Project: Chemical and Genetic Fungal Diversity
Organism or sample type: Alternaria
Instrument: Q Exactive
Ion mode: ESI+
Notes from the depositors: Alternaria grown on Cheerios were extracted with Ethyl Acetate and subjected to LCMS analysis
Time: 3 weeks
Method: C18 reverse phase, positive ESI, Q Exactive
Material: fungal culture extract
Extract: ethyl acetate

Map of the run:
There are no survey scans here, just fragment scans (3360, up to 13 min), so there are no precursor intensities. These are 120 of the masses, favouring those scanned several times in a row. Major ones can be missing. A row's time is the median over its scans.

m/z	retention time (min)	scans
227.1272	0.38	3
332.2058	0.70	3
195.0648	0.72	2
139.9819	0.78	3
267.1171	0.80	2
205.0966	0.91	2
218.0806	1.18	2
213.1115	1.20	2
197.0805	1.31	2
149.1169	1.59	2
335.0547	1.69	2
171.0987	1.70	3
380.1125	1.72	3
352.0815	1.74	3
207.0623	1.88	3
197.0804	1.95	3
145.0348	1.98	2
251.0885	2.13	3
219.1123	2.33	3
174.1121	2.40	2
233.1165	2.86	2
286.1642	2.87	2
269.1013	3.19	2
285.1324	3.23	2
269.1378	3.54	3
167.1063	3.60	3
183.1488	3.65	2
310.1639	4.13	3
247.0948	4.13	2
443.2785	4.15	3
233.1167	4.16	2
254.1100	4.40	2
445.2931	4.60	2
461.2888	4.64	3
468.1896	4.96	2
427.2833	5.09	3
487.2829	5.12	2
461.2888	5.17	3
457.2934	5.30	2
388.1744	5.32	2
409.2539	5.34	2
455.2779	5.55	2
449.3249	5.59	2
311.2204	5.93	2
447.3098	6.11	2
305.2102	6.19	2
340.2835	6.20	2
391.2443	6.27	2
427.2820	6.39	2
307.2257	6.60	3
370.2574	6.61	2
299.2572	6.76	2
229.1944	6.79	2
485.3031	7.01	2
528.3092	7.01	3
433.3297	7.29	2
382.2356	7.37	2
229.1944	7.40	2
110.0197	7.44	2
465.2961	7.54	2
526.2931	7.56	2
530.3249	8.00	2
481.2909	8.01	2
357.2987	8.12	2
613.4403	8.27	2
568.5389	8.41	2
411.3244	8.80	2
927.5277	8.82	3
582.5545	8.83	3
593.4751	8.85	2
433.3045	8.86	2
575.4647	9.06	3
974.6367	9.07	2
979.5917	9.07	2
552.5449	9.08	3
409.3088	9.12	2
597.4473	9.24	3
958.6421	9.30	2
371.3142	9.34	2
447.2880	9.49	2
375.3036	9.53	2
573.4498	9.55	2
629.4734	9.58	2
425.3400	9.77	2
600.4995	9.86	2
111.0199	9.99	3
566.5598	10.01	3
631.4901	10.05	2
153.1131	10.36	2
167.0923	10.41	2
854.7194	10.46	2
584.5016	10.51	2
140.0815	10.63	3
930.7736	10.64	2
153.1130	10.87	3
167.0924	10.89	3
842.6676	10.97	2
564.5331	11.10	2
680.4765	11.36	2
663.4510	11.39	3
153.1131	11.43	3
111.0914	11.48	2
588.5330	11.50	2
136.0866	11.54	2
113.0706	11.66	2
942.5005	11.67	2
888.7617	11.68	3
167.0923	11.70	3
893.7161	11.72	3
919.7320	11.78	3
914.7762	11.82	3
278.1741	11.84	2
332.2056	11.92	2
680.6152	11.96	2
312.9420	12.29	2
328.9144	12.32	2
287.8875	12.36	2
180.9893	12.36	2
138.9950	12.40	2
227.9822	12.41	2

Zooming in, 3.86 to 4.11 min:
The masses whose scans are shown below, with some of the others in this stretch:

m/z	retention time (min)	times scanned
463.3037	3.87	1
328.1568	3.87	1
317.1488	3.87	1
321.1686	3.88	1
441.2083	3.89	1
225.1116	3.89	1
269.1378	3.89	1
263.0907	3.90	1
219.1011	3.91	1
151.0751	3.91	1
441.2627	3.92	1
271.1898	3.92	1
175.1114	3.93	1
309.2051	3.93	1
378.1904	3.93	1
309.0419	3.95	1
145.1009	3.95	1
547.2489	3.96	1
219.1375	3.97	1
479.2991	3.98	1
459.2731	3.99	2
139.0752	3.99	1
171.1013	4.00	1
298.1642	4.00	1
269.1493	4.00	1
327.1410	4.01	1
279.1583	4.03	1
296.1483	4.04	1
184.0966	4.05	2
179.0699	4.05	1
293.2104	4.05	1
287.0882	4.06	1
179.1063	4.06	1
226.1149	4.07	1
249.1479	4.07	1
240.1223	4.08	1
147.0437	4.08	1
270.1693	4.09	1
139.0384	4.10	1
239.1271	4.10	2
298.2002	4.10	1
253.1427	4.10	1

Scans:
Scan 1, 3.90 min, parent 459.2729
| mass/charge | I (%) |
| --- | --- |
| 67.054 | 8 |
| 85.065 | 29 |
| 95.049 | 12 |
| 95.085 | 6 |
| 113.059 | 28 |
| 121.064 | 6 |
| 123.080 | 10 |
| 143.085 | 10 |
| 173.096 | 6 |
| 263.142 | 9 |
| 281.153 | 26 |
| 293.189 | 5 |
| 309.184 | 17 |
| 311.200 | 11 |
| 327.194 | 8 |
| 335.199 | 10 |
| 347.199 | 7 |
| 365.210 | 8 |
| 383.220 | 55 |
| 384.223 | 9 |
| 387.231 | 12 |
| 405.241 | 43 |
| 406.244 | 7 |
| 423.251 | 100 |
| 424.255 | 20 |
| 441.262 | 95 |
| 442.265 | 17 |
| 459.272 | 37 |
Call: Composition C27H39O6+; not identified further. Confidence 0.99. Class: Steroids and steroid derivatives.
Assigned peaks: 67.054 = C5H7+; 85.065 = C5H9O+; 95.049 = C6H7O+; 95.085 = C7H11+; 113.059 = C6H9O2+; 121.064 = C8H9O+; 123.080 = C8H11O+; 143.085 = C11H11+; 173.096 = C12H13O+; 281.153 = C19H21O2+ (loss of C8H18O4); 293.189 = C21H25O+ (loss of C6H14O5); 309.184 = C21H25O2+ (loss of C6H14O4); 311.200 = C21H27O2+ (loss of C6H12O4); 327.194 = C21H27O3+ (loss of C6H12O3); 347.199 = C24H27O2+; 365.210 = C24H29O3+; 383.220 = C24H31O4+ (loss of C3H8O2); 387.231 = C27H31O2+; 405.241 = C27H33O3+ (loss of 3 H2O); 423.251 = C27H35O4+ (loss of 2 H2O); 441.262 = C27H37O5+ (loss of H2O); 459.272 = C27H39O6+ (precursor)

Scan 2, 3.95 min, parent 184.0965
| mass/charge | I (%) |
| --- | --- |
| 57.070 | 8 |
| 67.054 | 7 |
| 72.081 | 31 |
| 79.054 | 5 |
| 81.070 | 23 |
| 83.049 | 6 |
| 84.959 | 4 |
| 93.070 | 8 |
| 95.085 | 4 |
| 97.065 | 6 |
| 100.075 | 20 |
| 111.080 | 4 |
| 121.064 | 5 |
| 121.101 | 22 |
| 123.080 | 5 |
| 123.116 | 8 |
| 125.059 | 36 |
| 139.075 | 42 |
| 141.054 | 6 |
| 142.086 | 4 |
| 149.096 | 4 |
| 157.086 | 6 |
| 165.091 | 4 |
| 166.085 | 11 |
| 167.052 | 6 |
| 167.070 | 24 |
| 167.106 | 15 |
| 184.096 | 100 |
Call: Ion C9H14NO3+, likely [M+H]+ of C9H13NO3; structure open. Confidence 0.85.
Ranked candidates for C9H13NO3 [M+H]+: 0.25 3-Aipta, CC(=O)C1=C(O)C(C(C)C)NC1=O; 0.09 5-ethyl-3-(1-hydroxyethylidene)piperidine-2,4-dione, CCC1CNC(=O)C(=C(C)O)C1=O; 0.66 none of these
Assigned peaks: 57.070 = C4H9+ (loss of C5H5NO3); 67.054 = C5H7+ (loss of C4H7NO3); 72.081 = C4H10N+ (loss of C5H4O3); 79.054 = C6H7+ (loss of C3H7NO3); 81.070 = C6H9+ (loss of C3H5NO3); 83.049 = C5H7O+ (loss of C4H7NO2); 93.070 = C7H9+ (loss of C2H5NO3); 95.085 = C7H11+ (loss of C2H3NO3); 97.065 = C6H9O+ (loss of C3H5NO2); 100.075 = C5H10NO+ (loss of C4H4O2); 111.080 = C7H11O+ (loss of C2H3NO2); 121.064 = C8H9O+ (loss of CH5NO2); 123.080 = C8H11O+ (loss of CH3NO2); 125.059 = C7H9O2+ (loss of C2H5NO); 139.075 = C8H11O2+ (loss of CH3NO); 141.054 = C7H9O3+ (loss of C2H5N); 142.086 = C7H12NO2+ (loss of C2H2O); 157.086 = C8H13O3+ (loss of HCN); 166.085 = C9H12NO2+ (loss of H2O); 167.070 = C9H11O3+ (loss of NH3); 184.096 = C9H14NO3+ (precursor)

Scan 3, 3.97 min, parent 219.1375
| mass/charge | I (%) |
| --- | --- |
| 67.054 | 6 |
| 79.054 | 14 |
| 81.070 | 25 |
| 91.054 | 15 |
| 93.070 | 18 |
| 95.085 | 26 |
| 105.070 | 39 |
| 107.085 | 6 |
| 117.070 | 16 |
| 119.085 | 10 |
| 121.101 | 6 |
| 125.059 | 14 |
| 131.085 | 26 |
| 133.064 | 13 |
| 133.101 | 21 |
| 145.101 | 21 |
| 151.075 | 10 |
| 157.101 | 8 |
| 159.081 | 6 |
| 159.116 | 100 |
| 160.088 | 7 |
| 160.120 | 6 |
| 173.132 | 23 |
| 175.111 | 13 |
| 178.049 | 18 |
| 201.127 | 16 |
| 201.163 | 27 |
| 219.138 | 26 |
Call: Composition C14H19O2+; not identified further. Confidence 1.00.
Assigned peaks: 67.054 = C5H7+ (loss of C9H12O2); 79.054 = C6H7+ (loss of C8H12O2); 81.070 = C6H9+ (loss of C8H10O2); 91.054 = C7H7+ (loss of C7H12O2); 93.070 = C7H9+ (loss of C7H10O2); 95.085 = C7H11+ (loss of C7H8O2); 105.070 = C8H9+ (loss of C6H10O2); 107.085 = C8H11+ (loss of C6H8O2); 117.070 = C9H9+ (loss of C5H10O2); 119.085 = C9H11+ (loss of C5H8O2); 125.059 = C7H9O2+ (loss of C7H10); 131.085 = C10H11+ (loss of C4H8O2); 133.064 = C9H9O+ (loss of C5H10O); 133.101 = C10H13+ (loss of C4H6O2); 145.101 = C11H13+ (loss of C3H6O2); 151.075 = C9H11O2+ (loss of C5H8); 157.101 = C12H13+ (loss of C2H6O2); 159.081 = C11H11O+ (loss of C3H8O); 159.116 = C12H15+ (loss of C2H4O2); 173.132 = C13H17+ (loss of CH2O2); 175.111 = C12H15O+ (loss of C2H4O); 201.127 = C14H17O+ (loss of H2O); 219.138 = C14H19O2+ (precursor)

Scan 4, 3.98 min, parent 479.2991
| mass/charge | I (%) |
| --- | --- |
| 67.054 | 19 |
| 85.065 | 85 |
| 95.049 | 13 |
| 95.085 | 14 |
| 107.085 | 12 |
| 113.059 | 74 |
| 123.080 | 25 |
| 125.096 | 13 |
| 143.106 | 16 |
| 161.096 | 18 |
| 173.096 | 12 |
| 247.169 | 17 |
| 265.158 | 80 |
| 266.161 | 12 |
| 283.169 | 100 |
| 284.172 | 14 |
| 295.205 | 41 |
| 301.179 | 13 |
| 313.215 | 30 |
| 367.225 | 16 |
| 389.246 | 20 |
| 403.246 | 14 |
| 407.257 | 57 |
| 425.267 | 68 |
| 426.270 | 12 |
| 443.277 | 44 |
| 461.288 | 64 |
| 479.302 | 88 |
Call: Mass differences fit H2O to 461.288, 2 H2O to 443.277, 3 H2O to 425.267. Small ions: 143.106 C8H15O2+, 125.096 C8H13O+, 123.080 C8H11O+, 113.059 C6H9O2+, 107.085 C8H11+, 95.085 C7H11+, 95.049 C6H7O+, 85.065 C5H9O+, 67.054 C5H7+.

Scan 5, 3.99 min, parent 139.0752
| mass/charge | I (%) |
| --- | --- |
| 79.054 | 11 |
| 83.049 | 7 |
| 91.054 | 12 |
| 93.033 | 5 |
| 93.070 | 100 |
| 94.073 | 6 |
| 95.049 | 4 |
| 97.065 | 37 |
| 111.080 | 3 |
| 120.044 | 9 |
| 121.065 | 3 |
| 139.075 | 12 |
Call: Composition C8H11O2+; not identified further. This scan alone may not settle the call. Confidence 0.96.
Assigned peaks: 79.054 = C6H7+ (loss of C2H4O2); 83.049 = C5H7O+ (loss of C3H4O); 91.054 = C7H7+ (loss of CH4O2); 93.033 = C6H5O+ (loss of C2H6O); 93.070 = C7H9+ (loss of CH2O2); 95.049 = C6H7O+ (loss of C2H4O); 97.065 = C6H9O+ (loss of C2H2O); 139.075 = C8H11O2+ (precursor)

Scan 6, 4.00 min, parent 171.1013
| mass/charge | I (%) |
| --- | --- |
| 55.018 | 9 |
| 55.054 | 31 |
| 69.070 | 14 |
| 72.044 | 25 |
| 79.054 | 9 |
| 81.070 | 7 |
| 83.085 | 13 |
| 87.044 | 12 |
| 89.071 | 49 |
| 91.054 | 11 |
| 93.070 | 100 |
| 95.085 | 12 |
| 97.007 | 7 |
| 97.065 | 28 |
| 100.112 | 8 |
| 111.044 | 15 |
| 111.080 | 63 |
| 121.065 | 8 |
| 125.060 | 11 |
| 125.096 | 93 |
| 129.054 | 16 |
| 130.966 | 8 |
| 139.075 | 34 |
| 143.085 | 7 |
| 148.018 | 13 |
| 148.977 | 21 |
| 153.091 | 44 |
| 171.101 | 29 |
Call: Composition C9H15O3+; not identified further. Confidence 1.00.
Assigned peaks: 55.018 = C3H3O+ (loss of C6H12O2); 55.054 = C4H7+ (loss of C5H8O3); 69.070 = C5H9+ (loss of C4H6O3); 79.054 = C6H7+ (loss of C3H8O3); 81.070 = C6H9+ (loss of C3H6O3); 83.085 = C6H11+ (loss of C3H4O3); 87.044 = C4H7O2+ (loss of C5H8O); 91.054 = C7H7+; 93.070 = C7H9+ (loss of C2H6O3); 95.085 = C7H11+ (loss of C2H4O3); 97.065 = C6H9O+ (loss of C3H6O2); 111.044 = C6H7O2+ (loss of C3H8O); 111.080 = C7H11O+ (loss of C2H4O2); 121.065 = C8H9O+; 125.060 = C7H9O2+ (loss of C2H6O); 125.096 = C8H13O+ (loss of CH2O2); 129.054 = C6H9O3+ (loss of C3H6); 139.075 = C8H11O2+ (loss of CH4O); 153.091 = C9H13O2+ (loss of H2O); 171.101 = C9H15O3+ (precursor)

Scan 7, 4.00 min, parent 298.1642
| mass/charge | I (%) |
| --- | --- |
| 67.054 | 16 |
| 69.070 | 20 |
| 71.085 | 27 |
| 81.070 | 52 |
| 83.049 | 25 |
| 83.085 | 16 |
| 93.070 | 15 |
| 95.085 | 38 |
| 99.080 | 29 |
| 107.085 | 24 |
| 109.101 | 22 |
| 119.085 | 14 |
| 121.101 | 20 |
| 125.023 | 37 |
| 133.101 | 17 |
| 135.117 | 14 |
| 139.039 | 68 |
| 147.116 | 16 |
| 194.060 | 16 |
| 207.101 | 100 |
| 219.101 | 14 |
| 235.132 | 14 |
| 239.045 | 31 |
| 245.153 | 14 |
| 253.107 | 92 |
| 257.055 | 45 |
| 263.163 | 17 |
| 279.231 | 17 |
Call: Ion formula probably C15H24NO5+. Confidence 0.81.
Assigned peaks: 67.054 = C5H7+; 69.070 = C5H9+; 71.085 = C5H11+; 81.070 = C6H9+; 83.049 = C5H7O+; 83.085 = C6H11+; 93.070 = C7H9+; 95.085 = C7H11+; 99.080 = C6H11O+ (loss of C9H13NO4); 107.085 = C8H11+ (loss of C7H13NO5); 109.101 = C8H13+ (loss of C7H11NO5); 119.085 = C9H11+ (loss of C6H13NO5); 125.023 = C6H5O3+ (loss of C9H19NO2); 133.101 = C10H13+ (loss of C5H11NO5); 135.117 = C10H15+ (loss of C5H9NO5); 139.039 = C7H7O3+ (loss of C8H17NO2); 147.116 = C11H15+ (loss of C4H9NO5); 207.101 = C12H15O3+ (loss of C3H9NO2); 219.101 = C13H15O3+; 235.132 = C14H19O3+ (loss of CH5NO2); 253.107 = C13H17O5+ (loss of C2H7N)

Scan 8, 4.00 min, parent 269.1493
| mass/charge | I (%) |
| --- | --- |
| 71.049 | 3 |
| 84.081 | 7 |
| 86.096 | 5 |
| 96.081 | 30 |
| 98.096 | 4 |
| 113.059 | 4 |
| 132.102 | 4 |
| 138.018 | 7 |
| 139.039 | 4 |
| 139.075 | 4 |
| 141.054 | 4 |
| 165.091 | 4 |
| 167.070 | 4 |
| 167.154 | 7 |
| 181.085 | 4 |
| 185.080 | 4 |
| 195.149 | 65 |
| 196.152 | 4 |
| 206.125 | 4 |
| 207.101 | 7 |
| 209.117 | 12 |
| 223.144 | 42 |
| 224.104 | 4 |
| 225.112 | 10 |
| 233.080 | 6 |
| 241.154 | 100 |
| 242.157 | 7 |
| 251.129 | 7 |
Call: Ion C13H21N2O4+, likely [M+H]+ of C13H20N2O4; structure open. Confidence 0.93.
Ranked candidates for C13H20N2O4 [M+H]+: 0.25 Gramipiperazine B, CCC(C)C1NC(=O)C2CCCC(C(=O)O)N2C1=O; 0.03 CC(C)CC1NC(=O)C2CCCC(C(=O)O)N2C1=O (in silico); 0.72 none of these
Assigned peaks: 84.081 = C5H10N+ (loss of C8H11NO4); 86.096 = C5H12N+ (loss of C8H9NO4); 96.081 = C6H10N+ (loss of C7H11NO4); 98.096 = C6H12N+ (loss of C7H9NO4); 132.102 = C6H14NO2+ (loss of C7H7NO2); 138.018 = C6H4NO3+ (loss of C7H17NO); 139.075 = C8H11O2+ (loss of C5H10N2O2); 167.154 = C10H19N2+ (loss of C3H2O4); 181.085 = C10H13O3+ (loss of C3H8N2O); 185.080 = C9H13O4+ (loss of C4H8N2); 195.149 = C11H19N2O+ (loss of C2H2O3); 207.101 = C12H15O3+ (loss of CH6N2O); 209.117 = C12H17O3+ (loss of CH4N2O); 223.144 = C12H19N2O2+ (loss of CH2O2); 225.112 = C12H17O4+ (loss of CH4N2); 241.154 = C12H21N2O3+ (loss of CO)

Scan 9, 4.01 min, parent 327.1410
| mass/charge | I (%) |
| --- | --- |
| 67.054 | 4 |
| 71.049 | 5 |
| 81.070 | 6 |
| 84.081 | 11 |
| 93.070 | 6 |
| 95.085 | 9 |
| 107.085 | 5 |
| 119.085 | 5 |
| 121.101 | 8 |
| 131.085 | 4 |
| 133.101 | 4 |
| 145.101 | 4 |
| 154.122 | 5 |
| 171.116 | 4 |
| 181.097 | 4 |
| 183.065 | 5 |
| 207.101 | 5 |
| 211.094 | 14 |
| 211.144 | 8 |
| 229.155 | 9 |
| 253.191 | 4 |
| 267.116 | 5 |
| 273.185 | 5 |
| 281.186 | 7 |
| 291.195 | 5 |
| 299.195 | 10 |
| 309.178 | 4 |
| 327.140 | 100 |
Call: Small ions: 171.116 C13H15+, 154.122 C9H16NO+, 145.101 C11H13+, 133.101 C10H13+, 131.085 C10H11+, 119.085 C9H11+, 107.085 C8H11+, 95.085 C7H11+, 93.070 C7H9+, 84.081 C5H10N+, 81.070 C6H9+, 71.049 C4H7O+, 67.054 C5H7+. Commonly read as 84.081 (lysine or pipecolate immonium), though other structures fit.

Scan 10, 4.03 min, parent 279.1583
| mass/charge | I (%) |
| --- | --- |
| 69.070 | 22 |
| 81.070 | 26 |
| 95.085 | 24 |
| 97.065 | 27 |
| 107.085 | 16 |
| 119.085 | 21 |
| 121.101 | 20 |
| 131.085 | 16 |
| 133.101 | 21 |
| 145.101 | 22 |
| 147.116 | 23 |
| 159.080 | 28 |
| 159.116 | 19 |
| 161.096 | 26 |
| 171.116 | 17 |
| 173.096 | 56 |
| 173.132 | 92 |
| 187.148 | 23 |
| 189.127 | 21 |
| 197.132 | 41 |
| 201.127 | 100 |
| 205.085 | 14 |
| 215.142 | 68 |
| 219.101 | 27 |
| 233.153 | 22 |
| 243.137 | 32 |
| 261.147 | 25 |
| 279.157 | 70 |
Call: Ion C16H23O4+, likely [M+H]+ of C16H22O4; structure open. Confidence 0.91.
Assigned peaks: 69.070 = C5H9+; 81.070 = C6H9+ (loss of C10H14O4); 95.085 = C7H11+ (loss of C9H12O4); 97.065 = C6H9O+ (loss of C10H14O3); 107.085 = C8H11+ (loss of C8H12O4); 119.085 = C9H11+ (loss of C7H12O4); 131.085 = C10H11+ (loss of C6H12O4); 133.101 = C10H13+ (loss of C6H10O4); 145.101 = C11H13+ (loss of C5H10O4); 147.116 = C11H15+ (loss of C5H8O4); 159.080 = C11H11O+ (loss of C5H12O3); 159.116 = C12H15+ (loss of C4H8O4); 161.096 = C11H13O+ (loss of C5H10O3); 171.116 = C13H15+ (loss of C3H8O4); 173.096 = C12H13O+ (loss of C4H10O3); 173.132 = C13H17+ (loss of C3H6O4); 187.148 = C14H19+ (loss of C2H4O4); 189.127 = C13H17O+ (loss of C3H6O3); 197.132 = C15H17+; 201.127 = C14H17O+ (loss of C2H6O3); 205.085 = C12H13O3+ (loss of C4H10O); 215.142 = C15H19O+ (loss of CH2O2 + H2O); 219.101 = C13H15O3+ (loss of C3H8O); 233.153 = C15H21O2+ (loss of CH2O2); 243.137 = C16H19O2+ (loss of 2 H2O); 261.147 = C16H21O3+ (loss of H2O); 279.157 = C16H23O4+ (precursor)

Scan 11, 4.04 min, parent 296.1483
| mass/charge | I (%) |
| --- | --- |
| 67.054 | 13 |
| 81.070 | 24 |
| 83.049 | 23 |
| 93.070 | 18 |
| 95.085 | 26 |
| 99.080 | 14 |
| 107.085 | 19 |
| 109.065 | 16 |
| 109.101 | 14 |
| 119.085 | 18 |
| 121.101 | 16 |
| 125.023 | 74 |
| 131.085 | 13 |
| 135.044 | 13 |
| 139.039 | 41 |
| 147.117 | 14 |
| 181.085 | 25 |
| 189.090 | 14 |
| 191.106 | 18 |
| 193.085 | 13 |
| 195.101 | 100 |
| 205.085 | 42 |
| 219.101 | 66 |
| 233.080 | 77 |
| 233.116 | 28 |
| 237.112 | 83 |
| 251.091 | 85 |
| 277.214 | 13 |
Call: Composition C15H22NO5+; not identified further. Confidence 0.99.
Assigned peaks: 67.054 = C5H7+; 81.070 = C6H9+; 83.049 = C5H7O+; 93.070 = C7H9+; 95.085 = C7H11+; 99.080 = C6H11O+ (loss of C9H11NO4); 107.085 = C8H11+ (loss of C7H11NO5); 109.065 = C7H9O+ (loss of C8H13NO4); 109.101 = C8H13+ (loss of C7H9NO5); 119.085 = C9H11+ (loss of C6H11NO5); 125.023 = C6H5O3+ (loss of C9H17NO2); 131.085 = C10H11+ (loss of C5H11NO5); 135.044 = C8H7O2+ (loss of C7H15NO3); 139.039 = C7H7O3+ (loss of C8H15NO2); 147.117 = C11H15+ (loss of C4H7NO5); 181.085 = C10H13O3+ (loss of C5H9NO2); 189.090 = C12H13O2+ (loss of C3H9NO3); 191.106 = C12H15O2+ (loss of C3H7NO3); 193.085 = C11H13O3+ (loss of C4H9NO2); 195.101 = C11H15O3+ (loss of C4H7NO2); 205.085 = C12H13O3+ (loss of C3H9NO2); 219.101 = C13H15O3+ (loss of C2H7NO2); 233.080 = C13H13O4+; 237.112 = C13H17O4+ (loss of C2H5NO); 251.091 = C13H15O5+ (loss of C2H7N)

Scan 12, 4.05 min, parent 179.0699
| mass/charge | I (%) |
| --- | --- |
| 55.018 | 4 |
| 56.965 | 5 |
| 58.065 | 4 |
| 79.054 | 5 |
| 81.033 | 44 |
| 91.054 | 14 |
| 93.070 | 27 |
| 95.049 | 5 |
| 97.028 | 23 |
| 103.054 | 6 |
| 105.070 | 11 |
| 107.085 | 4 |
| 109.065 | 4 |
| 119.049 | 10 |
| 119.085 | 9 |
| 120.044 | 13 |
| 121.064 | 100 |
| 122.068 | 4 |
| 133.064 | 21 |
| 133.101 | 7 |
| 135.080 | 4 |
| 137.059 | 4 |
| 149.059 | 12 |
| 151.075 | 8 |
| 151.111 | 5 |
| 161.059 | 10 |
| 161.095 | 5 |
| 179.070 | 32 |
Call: Composition C10H11O3+; not identified further. Confidence 0.99.
Assigned peaks: 55.018 = C3H3O+ (loss of C7H8O2); 79.054 = C6H7+ (loss of C4H4O3); 81.033 = C5H5O+ (loss of C5H6O2); 91.054 = C7H7+ (loss of C3H4O3); 93.070 = C7H9+ (loss of C3H2O3); 95.049 = C6H7O+ (loss of C4H4O2); 97.028 = C5H5O2+ (loss of C5H6O); 103.054 = C8H7+ (loss of C2H4O3); 105.070 = C8H9+ (loss of C2H2O3); 107.085 = C8H11+ (loss of C2O3); 119.049 = C8H7O+ (loss of C2H4O2); 121.064 = C8H9O+ (loss of C2H2O2); 133.064 = C9H9O+ (loss of CH2O2); 149.059 = C9H9O2+ (loss of CH2O); 151.075 = C9H11O2+ (loss of CO); 161.059 = C10H9O2+ (loss of H2O); 179.070 = C10H11O3+ (precursor)

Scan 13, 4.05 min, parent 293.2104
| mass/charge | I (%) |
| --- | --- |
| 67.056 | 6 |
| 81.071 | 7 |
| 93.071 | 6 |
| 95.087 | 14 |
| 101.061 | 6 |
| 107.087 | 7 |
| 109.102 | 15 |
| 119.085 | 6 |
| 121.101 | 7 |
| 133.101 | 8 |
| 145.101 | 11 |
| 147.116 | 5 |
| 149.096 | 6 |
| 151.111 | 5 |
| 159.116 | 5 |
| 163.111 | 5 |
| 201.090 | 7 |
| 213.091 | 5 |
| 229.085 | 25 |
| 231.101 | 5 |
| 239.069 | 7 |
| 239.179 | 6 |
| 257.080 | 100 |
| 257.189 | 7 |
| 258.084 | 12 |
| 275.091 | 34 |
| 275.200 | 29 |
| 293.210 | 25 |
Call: Composition C18H29O3+; not identified further. This scan alone may not settle the call. Some main peaks are unassigned, so the spectrum may be mixed.

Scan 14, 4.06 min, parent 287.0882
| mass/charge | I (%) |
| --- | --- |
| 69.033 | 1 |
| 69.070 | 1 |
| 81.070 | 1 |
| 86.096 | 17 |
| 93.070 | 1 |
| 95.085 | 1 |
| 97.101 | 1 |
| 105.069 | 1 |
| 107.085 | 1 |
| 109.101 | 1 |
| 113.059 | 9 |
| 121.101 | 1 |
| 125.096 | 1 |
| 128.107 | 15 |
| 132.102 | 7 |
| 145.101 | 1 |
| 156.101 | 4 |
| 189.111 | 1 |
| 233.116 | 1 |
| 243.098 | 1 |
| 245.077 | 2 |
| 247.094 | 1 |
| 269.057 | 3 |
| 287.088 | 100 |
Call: Mass differences fit C2H2O to 245.077. Small ions: 156.101 C8H14NO2+, 132.102 C6H14NO2+, 128.107 C7H14NO+, 113.059 C6H9O2+, 95.085 C7H11+, 86.096 C5H12N+, 81.070 C6H9+. Commonly read as 86.096 (leucine or isoleucine immonium), though other structures fit.

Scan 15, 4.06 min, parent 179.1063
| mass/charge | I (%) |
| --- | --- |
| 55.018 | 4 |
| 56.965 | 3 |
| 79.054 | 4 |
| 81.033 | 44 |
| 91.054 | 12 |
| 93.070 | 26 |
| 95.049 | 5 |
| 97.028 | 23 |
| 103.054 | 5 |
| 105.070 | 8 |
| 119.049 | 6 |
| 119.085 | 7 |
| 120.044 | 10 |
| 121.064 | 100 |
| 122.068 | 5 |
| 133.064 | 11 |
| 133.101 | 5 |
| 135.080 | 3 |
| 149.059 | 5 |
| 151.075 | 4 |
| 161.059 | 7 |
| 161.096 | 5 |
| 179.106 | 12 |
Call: Composition C11H15O2+; not identified further. Confidence 1.00.
Assigned peaks: 79.054 = C6H7+ (loss of C5H8O2); 81.033 = C5H5O+ (loss of C6H10O); 91.054 = C7H7+ (loss of C4H8O2); 93.070 = C7H9+ (loss of C4H6O2); 95.049 = C6H7O+ (loss of C5H8O); 97.028 = C5H5O2+ (loss of C6H10); 103.054 = C8H7+ (loss of C3H8O2); 105.070 = C8H9+ (loss of C3H6O2); 119.049 = C8H7O+ (loss of C3H8O); 119.085 = C9H11+ (loss of C2H4O2); 121.064 = C8H9O+ (loss of C3H6O); 133.064 = C9H9O+ (loss of C2H6O); 133.101 = C10H13+ (loss of CH2O2); 149.059 = C9H9O2+ (loss of C2H6); 151.075 = C9H11O2+ (loss of C2H4); 161.096 = C11H13O+ (loss of H2O); 179.106 = C11H15O2+ (precursor)

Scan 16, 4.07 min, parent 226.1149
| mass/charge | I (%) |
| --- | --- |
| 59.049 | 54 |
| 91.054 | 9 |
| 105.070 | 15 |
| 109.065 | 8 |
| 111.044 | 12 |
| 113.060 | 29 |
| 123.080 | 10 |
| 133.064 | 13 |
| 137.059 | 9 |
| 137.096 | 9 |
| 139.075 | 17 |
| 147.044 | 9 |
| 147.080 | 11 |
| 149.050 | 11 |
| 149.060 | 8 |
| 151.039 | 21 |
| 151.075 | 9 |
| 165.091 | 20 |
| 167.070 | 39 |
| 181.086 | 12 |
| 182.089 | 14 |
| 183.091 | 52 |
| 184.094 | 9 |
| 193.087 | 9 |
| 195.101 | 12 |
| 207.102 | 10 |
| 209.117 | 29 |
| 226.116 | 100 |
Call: Ion formula probably C12H17O4+. The selected precursor is its M+1 isotope peak. Confidence 0.72.

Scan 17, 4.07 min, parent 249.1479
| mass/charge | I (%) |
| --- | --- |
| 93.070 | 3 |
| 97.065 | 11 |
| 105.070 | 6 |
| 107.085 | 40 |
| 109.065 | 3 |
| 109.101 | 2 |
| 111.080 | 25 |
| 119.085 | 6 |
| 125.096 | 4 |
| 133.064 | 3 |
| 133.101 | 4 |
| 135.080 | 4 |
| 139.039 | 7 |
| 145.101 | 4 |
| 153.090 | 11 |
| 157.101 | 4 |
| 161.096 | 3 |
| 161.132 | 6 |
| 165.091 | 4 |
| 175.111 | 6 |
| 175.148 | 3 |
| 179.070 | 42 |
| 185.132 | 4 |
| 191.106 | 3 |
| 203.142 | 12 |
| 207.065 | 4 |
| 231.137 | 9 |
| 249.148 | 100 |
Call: Composition C15H21O3+; not identified further. Confidence 1.00.
Assigned peaks: 93.070 = C7H9+ (loss of C8H12O3); 97.065 = C6H9O+ (loss of C9H12O2); 105.070 = C8H9+ (loss of C7H12O3); 107.085 = C8H11+ (loss of C7H10O3); 109.065 = C7H9O+ (loss of C8H12O2); 109.101 = C8H13+ (loss of C7H8O3); 111.080 = C7H11O+ (loss of C8H10O2); 119.085 = C9H11+ (loss of C6H10O3); 125.096 = C8H13O+ (loss of C7H8O2); 133.064 = C9H9O+ (loss of C6H12O2); 133.101 = C10H13+ (loss of C5H8O3); 135.080 = C9H11O+ (loss of C6H10O2); 139.039 = C7H7O3+ (loss of C8H14); 145.101 = C11H13+ (loss of C4H8O3); 153.090 = C9H13O2+ (loss of C6H8O); 157.101 = C12H13+ (loss of C3H8O3); 161.096 = C11H13O+ (loss of C4H8O2); 161.132 = C12H17+ (loss of C3H4O3); 165.091 = C10H13O2+ (loss of C5H8O); 175.111 = C12H15O+ (loss of C3H6O2); 175.148 = C13H19+ (loss of C2H2O3); 179.070 = C10H11O3+ (loss of C5H10); 185.132 = C14H17+ (loss of CH2O2 + H2O); 191.106 = C12H15O2+ (loss of C3H6O); 203.142 = C14H19O+ (loss of CH2O2); 231.137 = C15H19O2+ (loss of H2O); 249.148 = C15H21O3+ (precursor)

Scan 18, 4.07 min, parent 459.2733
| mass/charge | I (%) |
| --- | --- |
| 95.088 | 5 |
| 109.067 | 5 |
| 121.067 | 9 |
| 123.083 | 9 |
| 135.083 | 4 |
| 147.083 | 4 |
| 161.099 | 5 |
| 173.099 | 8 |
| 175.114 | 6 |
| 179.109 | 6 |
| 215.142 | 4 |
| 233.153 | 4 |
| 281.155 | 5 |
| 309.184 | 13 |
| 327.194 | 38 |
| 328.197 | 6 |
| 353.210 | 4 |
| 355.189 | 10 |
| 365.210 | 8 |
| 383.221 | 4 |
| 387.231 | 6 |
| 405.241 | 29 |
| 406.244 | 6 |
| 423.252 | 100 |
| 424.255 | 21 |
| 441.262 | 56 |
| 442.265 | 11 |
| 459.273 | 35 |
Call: Ion C27H39O6+, likely [M+H]+ of C27H38O6; structure open. Confidence 0.72. Class: Steroids and steroid derivatives.
Assigned peaks: 215.142 = C15H19O+; 233.153 = C15H21O2+; 309.184 = C21H25O2+ (loss of C6H14O4); 327.194 = C21H27O3+ (loss of C6H12O3); 353.210 = C23H29O3+ (loss of C4H10O3); 355.189 = C22H27O4+ (loss of C5H12O2); 365.210 = C24H29O3+; 383.221 = C24H31O4+ (loss of C3H8O2); 387.231 = C27H31O2+; 405.241 = C27H33O3+ (loss of 3 H2O); 423.252 = C27H35O4+ (loss of 2 H2O); 441.262 = C27H37O5+ (loss of H2O); 459.273 = C27H39O6+ (precursor)

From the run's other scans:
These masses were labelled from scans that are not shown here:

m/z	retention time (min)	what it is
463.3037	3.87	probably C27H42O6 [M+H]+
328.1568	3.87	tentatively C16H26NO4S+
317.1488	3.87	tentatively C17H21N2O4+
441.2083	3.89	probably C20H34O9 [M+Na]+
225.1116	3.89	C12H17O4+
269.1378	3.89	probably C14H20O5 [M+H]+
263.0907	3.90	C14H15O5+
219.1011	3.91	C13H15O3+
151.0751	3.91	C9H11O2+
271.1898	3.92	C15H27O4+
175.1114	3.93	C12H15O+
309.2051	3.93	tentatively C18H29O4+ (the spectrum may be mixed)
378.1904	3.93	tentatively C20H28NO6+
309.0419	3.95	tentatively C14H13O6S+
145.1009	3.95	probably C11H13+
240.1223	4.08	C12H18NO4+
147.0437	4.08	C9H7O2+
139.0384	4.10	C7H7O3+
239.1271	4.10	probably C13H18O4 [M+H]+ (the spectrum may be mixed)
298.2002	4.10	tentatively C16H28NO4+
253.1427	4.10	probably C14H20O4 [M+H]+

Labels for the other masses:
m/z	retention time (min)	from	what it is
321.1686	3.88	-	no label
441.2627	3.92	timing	probably [M+H-H2O]+ of the molecule that gives 459.2731 (C27H38O6)
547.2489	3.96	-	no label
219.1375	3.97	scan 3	C14H19O2+
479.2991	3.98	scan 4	no label
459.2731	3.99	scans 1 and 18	probably C27H38O6 [M+H]+
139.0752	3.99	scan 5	probably C8H11O2+
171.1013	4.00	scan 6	C9H15O3+
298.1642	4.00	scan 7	tentatively C15H24NO5+
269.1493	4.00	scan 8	probably C13H20N2O4 [M+H]+
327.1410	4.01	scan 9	no label
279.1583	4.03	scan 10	probably C16H22O4 [M+H]+
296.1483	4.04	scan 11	C15H22NO5+
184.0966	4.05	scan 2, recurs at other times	probably C9H13NO3 [M+H]+ (perhaps background, or a peak's tail)
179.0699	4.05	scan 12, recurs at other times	C10H11O3+ (perhaps background, or a peak's tail)
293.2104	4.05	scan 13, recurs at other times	probably C18H29O3+ (the spectrum may be mixed) (perhaps background, or a peak's tail)
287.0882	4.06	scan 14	no label
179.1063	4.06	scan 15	C11H15O2+
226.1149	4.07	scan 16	perhaps an isotope peak of C12H17O4+
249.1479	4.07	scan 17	C15H21O3+
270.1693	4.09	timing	probably [M+NH4]+ of the molecule that gives 253.1427 (C14H20O4)

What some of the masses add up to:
- At 3.99 min, 2 masses probably come from one molecule, C27H38O6: 459.2731 [M+H]+ and 441.2627 [M+H-H2O]+.
- At 4.10 min, 2 masses probably come from one molecule, C14H20O4: 253.1427 [M+H]+ and 270.1693 [M+NH4]+.